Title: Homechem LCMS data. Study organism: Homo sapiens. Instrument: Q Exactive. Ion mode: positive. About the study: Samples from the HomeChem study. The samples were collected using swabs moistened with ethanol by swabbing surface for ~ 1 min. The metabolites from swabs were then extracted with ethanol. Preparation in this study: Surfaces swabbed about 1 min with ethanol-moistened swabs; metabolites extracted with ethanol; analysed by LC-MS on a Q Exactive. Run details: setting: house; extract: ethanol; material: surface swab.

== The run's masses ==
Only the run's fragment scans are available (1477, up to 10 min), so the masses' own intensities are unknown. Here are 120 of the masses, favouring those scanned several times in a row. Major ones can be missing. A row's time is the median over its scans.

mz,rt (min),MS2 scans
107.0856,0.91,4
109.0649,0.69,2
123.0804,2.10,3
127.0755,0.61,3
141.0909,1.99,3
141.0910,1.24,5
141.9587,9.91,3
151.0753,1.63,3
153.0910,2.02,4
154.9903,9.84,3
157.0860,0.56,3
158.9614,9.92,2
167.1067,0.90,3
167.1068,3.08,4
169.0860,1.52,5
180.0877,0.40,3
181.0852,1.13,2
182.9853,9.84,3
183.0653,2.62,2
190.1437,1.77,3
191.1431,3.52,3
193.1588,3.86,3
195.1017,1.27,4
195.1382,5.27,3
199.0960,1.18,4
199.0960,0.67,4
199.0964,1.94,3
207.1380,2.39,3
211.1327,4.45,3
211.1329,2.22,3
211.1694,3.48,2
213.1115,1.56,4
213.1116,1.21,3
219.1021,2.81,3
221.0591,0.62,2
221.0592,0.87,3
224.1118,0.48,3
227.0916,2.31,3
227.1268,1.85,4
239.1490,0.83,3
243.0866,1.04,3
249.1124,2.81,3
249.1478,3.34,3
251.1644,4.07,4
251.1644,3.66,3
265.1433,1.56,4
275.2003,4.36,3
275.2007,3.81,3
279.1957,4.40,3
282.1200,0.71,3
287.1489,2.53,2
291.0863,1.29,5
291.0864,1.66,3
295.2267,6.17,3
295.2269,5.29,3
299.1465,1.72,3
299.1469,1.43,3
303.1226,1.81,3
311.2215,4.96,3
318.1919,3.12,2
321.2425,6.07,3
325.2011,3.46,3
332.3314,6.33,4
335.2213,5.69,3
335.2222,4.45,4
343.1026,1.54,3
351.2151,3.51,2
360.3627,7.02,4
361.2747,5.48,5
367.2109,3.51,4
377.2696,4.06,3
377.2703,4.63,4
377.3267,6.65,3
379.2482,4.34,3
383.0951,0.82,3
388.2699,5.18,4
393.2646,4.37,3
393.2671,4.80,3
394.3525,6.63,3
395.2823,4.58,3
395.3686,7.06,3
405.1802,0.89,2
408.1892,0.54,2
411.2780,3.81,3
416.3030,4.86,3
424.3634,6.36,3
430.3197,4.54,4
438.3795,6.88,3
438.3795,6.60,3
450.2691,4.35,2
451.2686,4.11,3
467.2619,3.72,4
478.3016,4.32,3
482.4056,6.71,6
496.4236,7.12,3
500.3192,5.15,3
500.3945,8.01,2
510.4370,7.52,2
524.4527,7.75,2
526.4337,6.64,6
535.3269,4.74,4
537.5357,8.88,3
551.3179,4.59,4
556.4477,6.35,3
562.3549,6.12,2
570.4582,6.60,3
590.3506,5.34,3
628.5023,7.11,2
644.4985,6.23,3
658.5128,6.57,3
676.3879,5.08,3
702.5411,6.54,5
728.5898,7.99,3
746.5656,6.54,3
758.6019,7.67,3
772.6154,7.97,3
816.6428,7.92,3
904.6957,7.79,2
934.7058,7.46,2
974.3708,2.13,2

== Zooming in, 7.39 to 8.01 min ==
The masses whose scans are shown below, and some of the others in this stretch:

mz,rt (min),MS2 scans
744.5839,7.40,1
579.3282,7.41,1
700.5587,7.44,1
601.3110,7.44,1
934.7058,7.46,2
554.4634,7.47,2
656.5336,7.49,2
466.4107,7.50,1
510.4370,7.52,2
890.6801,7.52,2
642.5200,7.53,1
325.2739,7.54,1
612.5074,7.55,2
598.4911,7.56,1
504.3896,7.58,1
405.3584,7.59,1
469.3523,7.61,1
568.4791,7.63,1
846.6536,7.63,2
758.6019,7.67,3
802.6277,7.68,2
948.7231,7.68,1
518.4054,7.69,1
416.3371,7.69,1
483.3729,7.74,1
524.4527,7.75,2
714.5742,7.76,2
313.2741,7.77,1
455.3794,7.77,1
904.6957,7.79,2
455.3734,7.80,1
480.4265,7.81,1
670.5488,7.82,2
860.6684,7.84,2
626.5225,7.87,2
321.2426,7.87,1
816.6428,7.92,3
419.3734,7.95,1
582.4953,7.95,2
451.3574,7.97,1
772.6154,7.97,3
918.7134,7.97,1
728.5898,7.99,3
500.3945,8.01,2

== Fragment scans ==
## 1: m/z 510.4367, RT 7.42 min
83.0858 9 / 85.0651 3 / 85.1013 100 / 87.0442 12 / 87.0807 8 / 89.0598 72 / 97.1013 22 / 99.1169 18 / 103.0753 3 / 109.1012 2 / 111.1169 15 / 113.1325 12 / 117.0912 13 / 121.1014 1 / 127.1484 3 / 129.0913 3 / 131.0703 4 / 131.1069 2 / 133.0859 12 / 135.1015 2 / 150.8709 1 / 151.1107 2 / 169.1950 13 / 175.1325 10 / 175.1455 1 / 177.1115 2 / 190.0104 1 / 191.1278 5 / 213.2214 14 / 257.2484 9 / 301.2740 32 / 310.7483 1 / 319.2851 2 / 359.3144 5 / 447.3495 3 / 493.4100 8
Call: Tentatively CCCCCCCCCCCCCCCOCCOCCOCCOCCOCCOCCO or a related isomer (C27H56O7, [M+NH4]+). (p = 0.52). Likely class: Organooxygen compounds.
Peak assignments:
m/z 83.0858 C6H11+
m/z 85.1013 C6H13+
m/z 87.0442 C4H7O2+
m/z 87.0807 C5H11O+
m/z 97.1013 C7H13+
m/z 99.1169 C7H15+
m/z 111.1169 C8H15+
m/z 113.1325 C8H17+
m/z 117.0912 C6H13O2+
m/z 131.0703 C6H11O3+
m/z 169.1950 C12H25+
m/z 175.1325 C9H19O3+
m/z 191.1278 C9H19O4+
m/z 213.2214 C14H29O+
m/z 257.2484 C16H33O2+
m/z 493.4100 C27H57O7+ (NH3 lost)

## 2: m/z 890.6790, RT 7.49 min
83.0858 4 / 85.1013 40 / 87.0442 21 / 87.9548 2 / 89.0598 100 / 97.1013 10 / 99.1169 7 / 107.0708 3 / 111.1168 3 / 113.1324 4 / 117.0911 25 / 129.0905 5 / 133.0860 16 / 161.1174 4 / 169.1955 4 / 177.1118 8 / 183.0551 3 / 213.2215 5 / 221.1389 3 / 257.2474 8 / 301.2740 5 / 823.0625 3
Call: Tentatively CCCCCCCCCCCCCCCCCOCCOCCOCCOCCOCCOCCOCCOCCOCCOCCOCCOCCOCCOCCO or a related isomer (C45H92O15, [M+NH4]+). (p = 0.52). Likely class: Organooxygen compounds.
Peak assignments:
m/z 85.1013 C6H13+
m/z 87.0442 C4H7O2+
m/z 89.0598 C4H9O2+
m/z 97.1013 C7H13+
m/z 99.1169 C7H15+
m/z 117.0911 C6H13O2+
m/z 129.0905 C7H13O2+
m/z 133.0860 C6H13O3+
m/z 161.1174 C8H17O3+
m/z 177.1118 C8H17O4+
m/z 213.2215 C14H29O+
m/z 257.2474 C16H33O2+
m/z 301.2740 C18H37O3+

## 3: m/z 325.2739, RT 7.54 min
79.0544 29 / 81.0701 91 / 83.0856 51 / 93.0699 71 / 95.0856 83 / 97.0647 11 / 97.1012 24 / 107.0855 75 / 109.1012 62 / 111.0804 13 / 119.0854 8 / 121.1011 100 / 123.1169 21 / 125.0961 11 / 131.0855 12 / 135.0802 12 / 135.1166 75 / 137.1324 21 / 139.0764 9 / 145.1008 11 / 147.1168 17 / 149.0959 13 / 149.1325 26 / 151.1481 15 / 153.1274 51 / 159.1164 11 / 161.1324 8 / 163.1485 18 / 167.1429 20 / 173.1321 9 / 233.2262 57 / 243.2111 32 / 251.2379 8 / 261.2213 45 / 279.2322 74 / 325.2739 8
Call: Likely formula C20H36O3 ([M+H]+, ion C20H37O3+). (p = 0.98). Likely class: Fatty Acyls.
Peak assignments:
m/z 79.0544 C6H7+
m/z 81.0701 C6H9+
m/z 83.0856 C6H11+
m/z 93.0699 C7H9+
m/z 95.0856 C7H11+
m/z 97.0647 C6H9O+
m/z 97.1012 C7H13+
m/z 107.0855 C8H11+
m/z 109.1012 C8H13+
m/z 111.0804 C7H11O+
m/z 119.0854 C9H11+
m/z 121.1011 C9H13+
m/z 123.1169 C9H15+
m/z 131.0855 C10H11+
m/z 135.1166 C10H15+ (C10H22O3 lost)
m/z 137.1324 C10H17+ (C10H20O3 lost)
m/z 145.1008 C11H13+
m/z 147.1168 C11H15+
m/z 149.0959 C10H13O+
m/z 149.1325 C11H17+ (C9H20O3 lost)
m/z 151.1481 C11H19+ (C9H18O3 lost)
m/z 153.1274 C10H17O+ (C10H20O2 lost)
m/z 159.1164 C12H15+
m/z 161.1324 C12H17+
m/z 163.1485 C12H19+ (C8H18O3 lost)
m/z 167.1429 C11H19O+ (C9H18O2 lost)
m/z 173.1321 C13H17+
m/z 233.2262 C17H29+ (C3H8O3 lost)
m/z 243.2111 C18H27+
m/z 251.2379 C17H31O+ (C3H6O2 lost)
m/z 261.2213 C18H29O+
m/z 279.2322 C18H31O2+ (C2H6O lost)
m/z 325.2739 precursor

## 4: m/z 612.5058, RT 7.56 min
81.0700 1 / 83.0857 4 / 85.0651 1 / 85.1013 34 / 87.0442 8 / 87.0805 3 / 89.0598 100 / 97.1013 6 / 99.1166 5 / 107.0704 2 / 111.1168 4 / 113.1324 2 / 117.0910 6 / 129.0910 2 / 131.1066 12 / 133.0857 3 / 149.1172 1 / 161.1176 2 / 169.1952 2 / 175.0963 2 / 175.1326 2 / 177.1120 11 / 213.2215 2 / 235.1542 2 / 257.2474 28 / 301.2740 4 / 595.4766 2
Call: Tentatively CCCCCCCCCCCCCCCCOCCOCCOCCOCCOCCOCCOCCOCCO or a related isomer (C32H66O9, [M+NH4]+). (p = 0.52).
Peak assignments:
m/z 83.0857 C6H11+
m/z 85.1013 C6H13+
m/z 87.0442 C4H7O2+
m/z 97.1013 C7H13+
m/z 99.1166 C7H15+
m/z 111.1168 C8H15+
m/z 117.0910 C6H13O2+
m/z 131.1066 C7H15O2+
m/z 257.2474 C16H33O2+
m/z 301.2740 C18H37O3+

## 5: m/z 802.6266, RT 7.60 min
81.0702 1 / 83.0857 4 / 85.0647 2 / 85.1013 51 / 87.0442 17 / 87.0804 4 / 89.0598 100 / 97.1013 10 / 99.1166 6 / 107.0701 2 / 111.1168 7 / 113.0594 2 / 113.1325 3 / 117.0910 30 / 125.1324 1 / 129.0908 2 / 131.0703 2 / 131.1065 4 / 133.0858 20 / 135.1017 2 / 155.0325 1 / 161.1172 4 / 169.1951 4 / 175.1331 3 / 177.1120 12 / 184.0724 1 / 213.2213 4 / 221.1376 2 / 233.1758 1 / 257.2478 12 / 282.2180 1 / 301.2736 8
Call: Tentatively CCCCCCCCCCCCCCCCCOCCOCCOCCOCCOCCOCCOCCOCCOCCOCCOCCOCCO or a related isomer (C41H84O13, [M+NH4]+). (p = 0.52). Likely class: Organooxygen compounds.
Peak assignments:
m/z 83.0857 C6H11+
m/z 85.1013 C6H13+
m/z 87.0442 C4H7O2+
m/z 89.0598 C4H9O2+
m/z 97.1013 C7H13+
m/z 99.1166 C7H15+
m/z 111.1168 C8H15+
m/z 117.0910 C6H13O2+
m/z 131.1065 C7H15O2+
m/z 133.0858 C6H13O3+
m/z 177.1120 C8H17O4+
m/z 213.2213 C14H29O+
m/z 257.2478 C16H33O2+
m/z 301.2736 C18H37O3+

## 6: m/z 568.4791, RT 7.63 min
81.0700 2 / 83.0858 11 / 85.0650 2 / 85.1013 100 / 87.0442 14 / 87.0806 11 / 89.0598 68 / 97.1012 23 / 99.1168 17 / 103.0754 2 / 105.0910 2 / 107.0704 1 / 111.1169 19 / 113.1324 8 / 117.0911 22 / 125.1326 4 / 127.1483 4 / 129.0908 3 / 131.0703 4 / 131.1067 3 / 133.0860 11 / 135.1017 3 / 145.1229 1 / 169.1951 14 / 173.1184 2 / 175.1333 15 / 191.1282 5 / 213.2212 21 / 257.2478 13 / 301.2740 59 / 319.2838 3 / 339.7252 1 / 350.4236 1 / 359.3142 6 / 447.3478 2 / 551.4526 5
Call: Tentatively CCCCCCCCCCCCOCC(C)OCC(C)OCC(C)OCC(C)OCCOCCOCCO or a related isomer (C30H62O8, [M+NH4]+). (p = 0.52).
Peak assignments:
m/z 83.0858 C6H11+
m/z 85.1013 C6H13+
m/z 87.0442 C4H7O2+
m/z 87.0806 C5H11O+
m/z 97.1012 C7H13+
m/z 99.1168 C7H15+
m/z 111.1169 C8H15+
m/z 113.1324 C8H17+
m/z 117.0911 C6H13O2+
m/z 127.1483 C9H19+
m/z 169.1951 C12H25+
m/z 175.1333 C9H19O3+
m/z 191.1282 C9H19O4+
m/z 213.2212 C14H29O+
m/z 257.2478 C16H33O2+
m/z 301.2740 C18H37O3+
m/z 551.4526 C30H63O8+ (NH3 lost)

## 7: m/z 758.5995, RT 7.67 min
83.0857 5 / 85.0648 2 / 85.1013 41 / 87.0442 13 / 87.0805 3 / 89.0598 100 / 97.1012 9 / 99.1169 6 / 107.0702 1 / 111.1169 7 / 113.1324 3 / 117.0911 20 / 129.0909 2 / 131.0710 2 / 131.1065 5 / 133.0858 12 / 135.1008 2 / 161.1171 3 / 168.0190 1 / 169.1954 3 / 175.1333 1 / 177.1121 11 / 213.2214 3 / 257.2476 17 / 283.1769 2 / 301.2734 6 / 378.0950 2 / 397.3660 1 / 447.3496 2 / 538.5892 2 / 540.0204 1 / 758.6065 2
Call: Tentatively CCCCCCCCCCCCCCCCCOCCOCCOCCOCCOCCOCCOCCOCCOCCOCCOCCO or a related isomer (C39H80O12, [M+NH4]+). (p = 0.52). Likely class: Organooxygen compounds.
Peak assignments:
m/z 83.0857 C6H11+
m/z 85.1013 C6H13+
m/z 87.0442 C4H7O2+
m/z 89.0598 C4H9O2+
m/z 97.1012 C7H13+
m/z 99.1169 C7H15+
m/z 111.1169 C8H15+
m/z 117.0911 C6H13O2+
m/z 131.1065 C7H15O2+
m/z 133.0858 C6H13O3+
m/z 177.1121 C8H17O4+
m/z 257.2476 C16H33O2+
m/z 301.2734 C18H37O3+
m/z 758.6065 precursor

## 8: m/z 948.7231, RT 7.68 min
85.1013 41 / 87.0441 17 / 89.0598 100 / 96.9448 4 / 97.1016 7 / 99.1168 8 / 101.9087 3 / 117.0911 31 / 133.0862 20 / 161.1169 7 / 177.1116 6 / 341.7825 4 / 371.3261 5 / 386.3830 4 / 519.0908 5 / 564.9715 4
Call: Likely formula C48H98O16 ([M+NH4]+, ion C48H102NO16+). (p = 0.86).
Chance of each structure for C48H98O16 [M+NH4]+:
CCCCCCCCCCCCCCCCCCOCCOCCOCCOCCOCCOCCOCCOCCOCCOCCOCCOCCOCCOCCOCCO, p=0.48
something else, p=0.52
Peak assignments:
m/z 85.1013 C6H13+
m/z 87.0441 C4H7O2+
m/z 89.0598 C4H9O2+
m/z 97.1016 C7H13+
m/z 99.1168 C7H15+
m/z 117.0911 C6H13O2+
m/z 133.0862 C6H13O3+
m/z 161.1169 C8H17O3+
m/z 177.1116 C8H17O4+

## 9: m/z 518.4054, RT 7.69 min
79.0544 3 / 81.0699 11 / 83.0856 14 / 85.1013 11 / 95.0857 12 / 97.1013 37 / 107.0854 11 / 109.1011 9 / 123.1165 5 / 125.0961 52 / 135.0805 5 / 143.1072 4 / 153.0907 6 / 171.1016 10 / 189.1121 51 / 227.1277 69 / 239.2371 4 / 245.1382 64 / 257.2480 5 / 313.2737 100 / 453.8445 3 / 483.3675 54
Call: Tentative composition C28H56NO7+.
Peak assignments:
m/z 81.0699 C6H9+
m/z 83.0856 C6H11+
m/z 85.1013 C6H13+
m/z 95.0857 C7H11+
m/z 97.1013 C7H13+
m/z 107.0854 C8H11+
m/z 109.1011 C8H13+
m/z 123.1165 C9H15+
m/z 153.0907 C9H13O2+
m/z 171.1016 C9H15O3+
m/z 189.1121 C9H17O4+
m/z 227.1277 C12H19O4+
m/z 245.1382 C12H21O5+
m/z 257.2480 C16H33O2+
m/z 313.2737 C19H37O3+
m/z 483.3675 C28H51O6+ (H2O + NH3 lost)

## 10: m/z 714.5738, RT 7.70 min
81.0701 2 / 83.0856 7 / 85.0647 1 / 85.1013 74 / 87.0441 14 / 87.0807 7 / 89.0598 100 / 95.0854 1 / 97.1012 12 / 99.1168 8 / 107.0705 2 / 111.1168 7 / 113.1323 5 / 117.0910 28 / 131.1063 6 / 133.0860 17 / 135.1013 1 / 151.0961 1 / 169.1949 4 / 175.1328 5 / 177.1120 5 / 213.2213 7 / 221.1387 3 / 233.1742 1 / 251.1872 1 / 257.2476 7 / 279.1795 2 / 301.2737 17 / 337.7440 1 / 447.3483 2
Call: Tentatively CCCCCCCCCCCCCCCCCOCCOCCOCCOCCOCCOCCOCCOCCOCCOCCO or a related isomer (C37H76O11, [M+NH4]+). (p = 0.52). Likely class: Organooxygen compounds.
Peak assignments:
m/z 83.0856 C6H11+
m/z 85.1013 C6H13+
m/z 87.0441 C4H7O2+
m/z 87.0807 C5H11O+
m/z 97.1012 C7H13+
m/z 99.1168 C7H15+
m/z 111.1168 C8H15+
m/z 113.1323 C8H17+
m/z 117.0910 C6H13O2+
m/z 131.1063 C7H15O2+
m/z 175.1328 C9H19O3+
m/z 213.2213 C14H29O+
m/z 257.2476 C16H33O2+
m/z 301.2737 C18H37O3+

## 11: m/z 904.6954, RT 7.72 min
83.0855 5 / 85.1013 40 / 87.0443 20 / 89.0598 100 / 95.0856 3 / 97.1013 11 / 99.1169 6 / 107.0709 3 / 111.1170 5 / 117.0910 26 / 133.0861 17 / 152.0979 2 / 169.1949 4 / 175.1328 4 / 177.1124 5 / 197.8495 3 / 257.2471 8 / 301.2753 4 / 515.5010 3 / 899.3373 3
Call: Likely formula C46H94O15 ([M+NH4]+, ion C46H98NO15+). (p = 0.85). Likely class: Organooxygen compounds.
Chance of each structure for C46H94O15 [M+NH4]+:
CCCCCCCCCCCCCCCCCCOCCOCCOCCOCCOCCOCCOCCOCCOCCOCCOCCOCCOCCOCCO, p=0.48
something else, p=0.52
Peak assignments:
m/z 83.0855 C6H11+
m/z 85.1013 C6H13+
m/z 87.0443 C4H7O2+
m/z 89.0598 C4H9O2+
m/z 97.1013 C7H13+
m/z 99.1169 C7H15+
m/z 111.1170 C8H15+
m/z 117.0910 C6H13O2+
m/z 133.0861 C6H13O3+
m/z 177.1124 C8H17O4+
m/z 257.2471 C16H33O2+

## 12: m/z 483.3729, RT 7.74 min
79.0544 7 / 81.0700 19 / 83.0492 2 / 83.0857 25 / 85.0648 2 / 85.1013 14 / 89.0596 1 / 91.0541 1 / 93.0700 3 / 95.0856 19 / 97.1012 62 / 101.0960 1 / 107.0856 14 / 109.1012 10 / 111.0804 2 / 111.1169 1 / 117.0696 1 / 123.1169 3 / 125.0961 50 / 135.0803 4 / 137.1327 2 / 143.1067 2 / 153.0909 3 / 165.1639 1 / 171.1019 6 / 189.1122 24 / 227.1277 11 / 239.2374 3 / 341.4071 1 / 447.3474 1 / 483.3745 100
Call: Low-mass fragments fit 171.1019 C9H15O3+, 123.1169 C9H15+, 109.1012 C8H13+, 107.0856 C8H11+, 97.1012 C7H13+, 95.0856 C7H11+, 93.0700 C7H9+, 85.1013 C6H13+, 83.0857 C6H11+, 81.0700 C6H9+, 79.0544 C6H7+.

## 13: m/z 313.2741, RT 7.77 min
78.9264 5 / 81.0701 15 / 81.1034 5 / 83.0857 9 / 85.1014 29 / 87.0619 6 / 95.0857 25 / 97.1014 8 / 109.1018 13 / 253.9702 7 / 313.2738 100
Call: A weak lead: MG 16:0, C19H38O4, [M+H-H2O]+. (p = 0.63).
Peak assignments:
m/z 81.0701 C6H9+
m/z 83.0857 C6H11+
m/z 85.1014 C6H13+
m/z 95.0857 C7H11+
m/z 97.1014 C7H13+
m/z 109.1018 C8H13+
m/z 313.2738 precursor

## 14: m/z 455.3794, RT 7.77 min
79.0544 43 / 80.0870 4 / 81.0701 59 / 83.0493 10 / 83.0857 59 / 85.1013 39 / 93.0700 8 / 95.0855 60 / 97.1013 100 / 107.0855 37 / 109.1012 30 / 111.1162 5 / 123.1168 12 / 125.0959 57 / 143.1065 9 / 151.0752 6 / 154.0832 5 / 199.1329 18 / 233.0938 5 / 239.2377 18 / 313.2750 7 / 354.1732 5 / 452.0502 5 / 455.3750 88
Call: Low-mass fragments fit 143.1065 C8H15O2+, 123.1168 C9H15+, 109.1012 C8H13+, 107.0855 C8H11+, 97.1013 C7H13+, 95.0855 C7H11+, 93.0700 C7H9+, 85.1013 C6H13+, 83.0857 C6H11+, 83.0493 C5H7O+, 81.0701 C6H9+, 79.0544 C6H7+.

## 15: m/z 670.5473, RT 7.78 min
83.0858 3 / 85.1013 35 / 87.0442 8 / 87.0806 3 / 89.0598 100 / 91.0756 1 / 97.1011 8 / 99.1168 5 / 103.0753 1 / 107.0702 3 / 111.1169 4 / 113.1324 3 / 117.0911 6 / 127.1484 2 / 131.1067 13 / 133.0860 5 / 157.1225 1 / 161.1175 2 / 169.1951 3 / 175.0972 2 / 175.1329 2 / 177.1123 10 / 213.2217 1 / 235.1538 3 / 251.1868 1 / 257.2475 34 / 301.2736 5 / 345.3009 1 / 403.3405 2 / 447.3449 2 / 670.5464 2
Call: Tentatively CCCCCCCCCCCCCCOCC(C)OCC(C)OCC(C)OCCOCCOCCOCCOCCOCCO or a related isomer (C35H72O10, [M+NH4]+). (p = 0.52). Likely class: Organooxygen compounds.
Peak assignments:
m/z 85.1013 C6H13+
m/z 87.0442 C4H7O2+
m/z 97.1011 C7H13+
m/z 99.1168 C7H15+
m/z 111.1169 C8H15+
m/z 117.0911 C6H13O2+
m/z 131.1067 C7H15O2+
m/z 257.2475 C16H33O2+
m/z 301.2736 C18H37O3+
m/z 670.5464 precursor

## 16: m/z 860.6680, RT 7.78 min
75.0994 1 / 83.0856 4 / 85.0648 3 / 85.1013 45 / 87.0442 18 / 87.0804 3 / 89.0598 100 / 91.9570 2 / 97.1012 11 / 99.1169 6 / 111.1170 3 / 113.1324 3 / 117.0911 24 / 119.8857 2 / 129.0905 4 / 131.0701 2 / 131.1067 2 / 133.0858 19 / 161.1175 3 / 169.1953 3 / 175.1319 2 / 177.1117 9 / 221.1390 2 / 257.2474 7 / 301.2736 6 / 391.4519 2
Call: Tentatively CCCCCCCCCCCCCCCCCCOCCOCCOCCOCCOCCOCCOCCOCCOCCOCCOCCOCCOCCO or a related isomer (C44H90O14, [M+NH4]+). (p = 0.52). Likely class: Organooxygen compounds.
Peak assignments:
m/z 83.0856 C6H11+
m/z 85.1013 C6H13+
m/z 87.0442 C4H7O2+
m/z 89.0598 C4H9O2+
m/z 97.1012 C7H13+
m/z 99.1169 C7H15+
m/z 117.0911 C6H13O2+
m/z 133.0858 C6H13O3+
m/z 177.1117 C8H17O4+
m/z 257.2474 C16H33O2+
m/z 301.2736 C18H37O3+

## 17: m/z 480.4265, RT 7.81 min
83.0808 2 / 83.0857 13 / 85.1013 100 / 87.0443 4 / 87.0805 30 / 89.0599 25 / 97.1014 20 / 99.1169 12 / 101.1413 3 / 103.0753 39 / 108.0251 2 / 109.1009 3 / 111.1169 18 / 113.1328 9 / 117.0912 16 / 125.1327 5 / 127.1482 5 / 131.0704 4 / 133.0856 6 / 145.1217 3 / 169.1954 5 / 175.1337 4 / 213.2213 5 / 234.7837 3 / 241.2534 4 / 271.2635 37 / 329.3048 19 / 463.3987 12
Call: Likely formula C26H54O6 ([M+NH4]+, ion C26H58NO6+). (p = 0.89). Likely class: Organooxygen compounds.
Chance of each structure for C26H54O6 [M+NH4]+:
CCCCCCCCCCCCOCCOCC(C)OCC(C)OCC(C)OCC(C)O (in silico), p=0.10
something else, p=0.90
Peak assignments:
m/z 83.0857 C6H11+
m/z 85.1013 C6H13+
m/z 87.0443 C4H7O2+
m/z 87.0805 C5H11O+
m/z 97.1014 C7H13+
m/z 99.1169 C7H15+
m/z 103.0753 C5H11O2+
m/z 111.1169 C8H15+
m/z 113.1328 C8H17+
m/z 117.0912 C6H13O2+
m/z 125.1327 C9H17+
m/z 127.1482 C9H19+
m/z 169.1954 C12H25+
m/z 175.1337 C9H19O3+
m/z 213.2213 C14H29O+
m/z 463.3987 C26H55O6+ (NH3 lost)

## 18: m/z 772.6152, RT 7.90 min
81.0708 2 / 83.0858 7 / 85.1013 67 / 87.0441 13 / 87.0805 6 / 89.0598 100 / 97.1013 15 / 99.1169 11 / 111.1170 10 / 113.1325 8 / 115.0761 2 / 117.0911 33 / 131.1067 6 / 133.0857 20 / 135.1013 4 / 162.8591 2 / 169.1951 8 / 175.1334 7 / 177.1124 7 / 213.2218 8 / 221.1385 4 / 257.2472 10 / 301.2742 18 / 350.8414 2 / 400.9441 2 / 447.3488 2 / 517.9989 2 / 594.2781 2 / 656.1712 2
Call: Tentatively CCCCCCCCCCCCCCCCCCOCCOCCOCCOCCOCCOCCOCCOCCOCCOCCOCCO or a related isomer (C40H82O12, [M+NH4]+). (p = 0.52). Likely class: Organooxygen compounds.
Peak assignments:
m/z 83.0858 C6H11+
m/z 85.1013 C6H13+
m/z 87.0441 C4H7O2+
m/z 87.0805 C5H11O+
m/z 89.0598 C4H9O2+
m/z 97.1013 C7H13+
m/z 99.1169 C7H15+
m/z 111.1170 C8H15+
m/z 113.1325 C8H17+
m/z 117.0911 C6H13O2+
m/z 131.1067 C7H15O2+
m/z 133.0857 C6H13O3+
m/z 169.1951 C12H25+
m/z 175.1334 C9H19O3+
m/z 177.1124 C8H17O4+
m/z 213.2218 C14H29O+
m/z 221.1385 C10H21O5+
m/z 257.2472 C16H33O2+
m/z 301.2742 C18H37O3+

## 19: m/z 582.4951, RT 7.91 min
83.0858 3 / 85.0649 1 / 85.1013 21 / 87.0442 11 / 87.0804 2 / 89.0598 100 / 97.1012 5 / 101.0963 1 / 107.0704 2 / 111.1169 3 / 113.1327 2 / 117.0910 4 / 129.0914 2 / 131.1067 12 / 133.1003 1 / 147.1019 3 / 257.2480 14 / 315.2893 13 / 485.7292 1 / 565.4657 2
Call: Tentatively CCCCCCCCCCCCCCOCC(C)OCC(C)OCC(C)OCCOCCOCCOCCO or a related isomer (C31H64O8, [M+NH4]+). (p = 0.50). Likely class: Organooxygen compounds.
Peak assignments:
m/z 85.1013 C6H13+
m/z 87.0442 C4H7O2+
m/z 97.1012 C7H13+
m/z 131.1067 C7H15O2+
m/z 257.2480 C16H33O2+
m/z 315.2893 C19H39O3+

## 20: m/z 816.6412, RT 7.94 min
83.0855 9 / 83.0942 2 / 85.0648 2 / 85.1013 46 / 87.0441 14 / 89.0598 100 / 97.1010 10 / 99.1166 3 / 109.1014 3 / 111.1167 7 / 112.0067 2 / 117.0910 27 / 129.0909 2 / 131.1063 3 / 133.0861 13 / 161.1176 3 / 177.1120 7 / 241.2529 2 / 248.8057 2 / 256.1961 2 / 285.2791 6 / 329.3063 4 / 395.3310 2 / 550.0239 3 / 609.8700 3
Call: Tentatively CCCCCCCCCCCCCOCCOCCOCCOCCOCCOCCOCCOCCOCCOCCOCCOCCOCCCCC or a related isomer (C42H86O13, [M+NH4]+). (p = 0.52). Likely class: Organooxygen compounds.
Peak assignments:
m/z 83.0855 C6H11+
m/z 85.1013 C6H13+
m/z 87.0441 C4H7O2+
m/z 89.0598 C4H9O2+
m/z 97.1010 C7H13+
m/z 111.1167 C8H15+
m/z 117.0910 C6H13O2+
m/z 133.0861 C6H13O3+
m/z 177.1120 C8H17O4+
m/z 285.2791 C18H37O2+

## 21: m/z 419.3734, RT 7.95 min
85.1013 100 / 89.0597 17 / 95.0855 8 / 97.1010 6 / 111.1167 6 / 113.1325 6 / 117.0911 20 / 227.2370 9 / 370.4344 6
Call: Tentatively CCCCCCCCCCCCOCC(C)OCC(C)OCC(C)OCC(C)O or a related isomer (C24H50O5, [M+H]+). (p = 0.50). Likely class: Organooxygen compounds.
Peak assignments:
m/z 85.1013 C6H13+
m/z 95.0855 C7H11+
m/z 97.1010 C7H13+
m/z 111.1167 C8H15+
m/z 113.1325 C8H17+
m/z 117.0911 C6H13O2+
m/z 227.2370 C15H31O+ (C9H20O4 lost)

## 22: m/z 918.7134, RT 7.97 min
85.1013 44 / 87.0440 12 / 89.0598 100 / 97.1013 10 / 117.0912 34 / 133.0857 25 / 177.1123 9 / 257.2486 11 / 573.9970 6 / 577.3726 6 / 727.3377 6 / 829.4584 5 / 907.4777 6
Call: Low-mass fragments fit 133.0857 C6H13O3+, 117.0912 C6H13O2+, 97.1013 C7H13+, 89.0598 C4H9O2+, 87.0440 C4H7O2+, 85.1013 C6H13+. Commonly read as 133.0857 (polyethylene glycol unit), 89.0598 (polyethylene glycol unit), though other structures fit.

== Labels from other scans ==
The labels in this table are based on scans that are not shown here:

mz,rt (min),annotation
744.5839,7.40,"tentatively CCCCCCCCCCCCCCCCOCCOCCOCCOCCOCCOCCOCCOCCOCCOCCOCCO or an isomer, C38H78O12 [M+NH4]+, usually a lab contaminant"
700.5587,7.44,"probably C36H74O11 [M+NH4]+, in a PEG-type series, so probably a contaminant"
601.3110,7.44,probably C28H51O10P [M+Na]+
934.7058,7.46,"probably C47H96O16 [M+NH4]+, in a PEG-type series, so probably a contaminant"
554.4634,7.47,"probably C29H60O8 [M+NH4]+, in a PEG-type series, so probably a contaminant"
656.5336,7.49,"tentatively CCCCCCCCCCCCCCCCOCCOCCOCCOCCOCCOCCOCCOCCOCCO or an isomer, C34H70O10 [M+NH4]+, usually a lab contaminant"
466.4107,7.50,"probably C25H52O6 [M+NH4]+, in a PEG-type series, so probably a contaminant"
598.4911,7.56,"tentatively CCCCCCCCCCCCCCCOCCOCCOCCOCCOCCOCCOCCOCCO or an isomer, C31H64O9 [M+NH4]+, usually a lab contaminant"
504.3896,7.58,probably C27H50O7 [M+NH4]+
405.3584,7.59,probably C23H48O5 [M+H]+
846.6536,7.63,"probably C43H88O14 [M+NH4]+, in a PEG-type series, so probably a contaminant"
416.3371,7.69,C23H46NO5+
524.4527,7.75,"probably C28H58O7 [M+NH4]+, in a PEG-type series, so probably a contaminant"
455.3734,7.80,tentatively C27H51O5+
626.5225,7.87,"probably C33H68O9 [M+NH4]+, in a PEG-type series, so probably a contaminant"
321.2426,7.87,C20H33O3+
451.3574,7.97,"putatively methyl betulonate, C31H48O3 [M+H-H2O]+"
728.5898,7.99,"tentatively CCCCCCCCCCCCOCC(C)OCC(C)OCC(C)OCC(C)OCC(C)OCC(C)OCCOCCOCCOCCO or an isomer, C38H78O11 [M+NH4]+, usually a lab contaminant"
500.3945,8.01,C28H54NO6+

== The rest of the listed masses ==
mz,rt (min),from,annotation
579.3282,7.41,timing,probably [M+H]+ of the molecule that gives 601.3110 (C28H51O10P)
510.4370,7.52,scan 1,"tentatively CCCCCCCCCCCCCCCOCCOCCOCCOCCOCCOCCO or an isomer, C27H56O7 [M+NH4]+, usually a lab contaminant"
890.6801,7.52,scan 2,"tentatively CCCCCCCCCCCCCCCCCOCCOCCOCCOCCOCCOCCOCCOCCOCCOCCOCCOCCOCCOCCO or an isomer, C45H92O15 [M+NH4]+, usually a lab contaminant"
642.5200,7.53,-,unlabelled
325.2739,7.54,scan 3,probably C20H36O3 [M+H]+
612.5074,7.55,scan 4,"tentatively CCCCCCCCCCCCCCCCOCCOCCOCCOCCOCCOCCOCCOCCO or an isomer, C32H66O9 [M+NH4]+, usually a lab contaminant"
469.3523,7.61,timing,probably [M+H-H2O]+ of the molecule that gives 504.3896 (C27H50O7)
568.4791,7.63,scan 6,"tentatively CCCCCCCCCCCCOCC(C)OCC(C)OCC(C)OCC(C)OCCOCCOCCO or an isomer, C30H62O8 [M+NH4]+, usually a lab contaminant"
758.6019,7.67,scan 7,"tentatively CCCCCCCCCCCCCCCCCOCCOCCOCCOCCOCCOCCOCCOCCOCCOCCOCCO or an isomer, C39H80O12 [M+NH4]+, usually a lab contaminant"
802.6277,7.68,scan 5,"tentatively CCCCCCCCCCCCCCCCCOCCOCCOCCOCCOCCOCCOCCOCCOCCOCCOCCOCCO or an isomer, C41H84O13 [M+NH4]+, usually a lab contaminant"
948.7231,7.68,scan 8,"probably C48H98O16 [M+NH4]+, in a PEG-type series, so probably a contaminant"
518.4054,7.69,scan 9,tentatively C28H56NO7+
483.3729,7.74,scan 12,unlabelled
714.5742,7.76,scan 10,"tentatively CCCCCCCCCCCCCCCCCOCCOCCOCCOCCOCCOCCOCCOCCOCCOCCO or an isomer, C37H76O11 [M+NH4]+, usually a lab contaminant"
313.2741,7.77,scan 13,"tentatively MG 16:0, C19H38O4 [M+H-H2O]+"
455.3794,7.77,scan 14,unlabelled
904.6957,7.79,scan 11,"probably C46H94O15 [M+NH4]+, in a PEG-type series, so probably a contaminant"
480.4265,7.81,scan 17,"probably C26H54O6 [M+NH4]+, in a PEG-type series, so probably a contaminant"
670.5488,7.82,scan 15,"tentatively CCCCCCCCCCCCCCOCC(C)OCC(C)OCC(C)OCCOCCOCCOCCOCCOCCO or an isomer, C35H72O10 [M+NH4]+, usually a lab contaminant"
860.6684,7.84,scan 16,"tentatively CCCCCCCCCCCCCCCCCCOCCOCCOCCOCCOCCOCCOCCOCCOCCOCCOCCOCCOCCO or an isomer, C44H90O14 [M+NH4]+, usually a lab contaminant"
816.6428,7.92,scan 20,"tentatively CCCCCCCCCCCCCOCCOCCOCCOCCOCCOCCOCCOCCOCCOCCOCCOCCOCCCCC or an isomer, C42H86O13 [M+NH4]+, usually a lab contaminant"
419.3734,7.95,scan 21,"tentatively CCCCCCCCCCCCOCC(C)OCC(C)OCC(C)OCC(C)O or an isomer, C24H50O5 [M+H]+, usually a lab contaminant"
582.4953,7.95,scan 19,"tentatively CCCCCCCCCCCCCCOCC(C)OCC(C)OCC(C)OCCOCCOCCOCCO or an isomer, C31H64O8 [M+NH4]+, usually a lab contaminant"
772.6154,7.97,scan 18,"tentatively CCCCCCCCCCCCCCCCCCOCCOCCOCCOCCOCCOCCOCCOCCOCCOCCOCCO or an isomer, C40H82O12 [M+NH4]+, usually a lab contaminant"
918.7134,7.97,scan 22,unlabelled

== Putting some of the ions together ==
- At 7.44 min, 2 masses probably come from one molecule, C28H51O10P: 601.3110 [M+Na]+ and 579.3282 [M+H]+.
- At 7.58 min, 2 masses probably come from one molecule, C27H50O7: 504.3896 [M+NH4]+ and 469.3523 [M+H-H2O]+.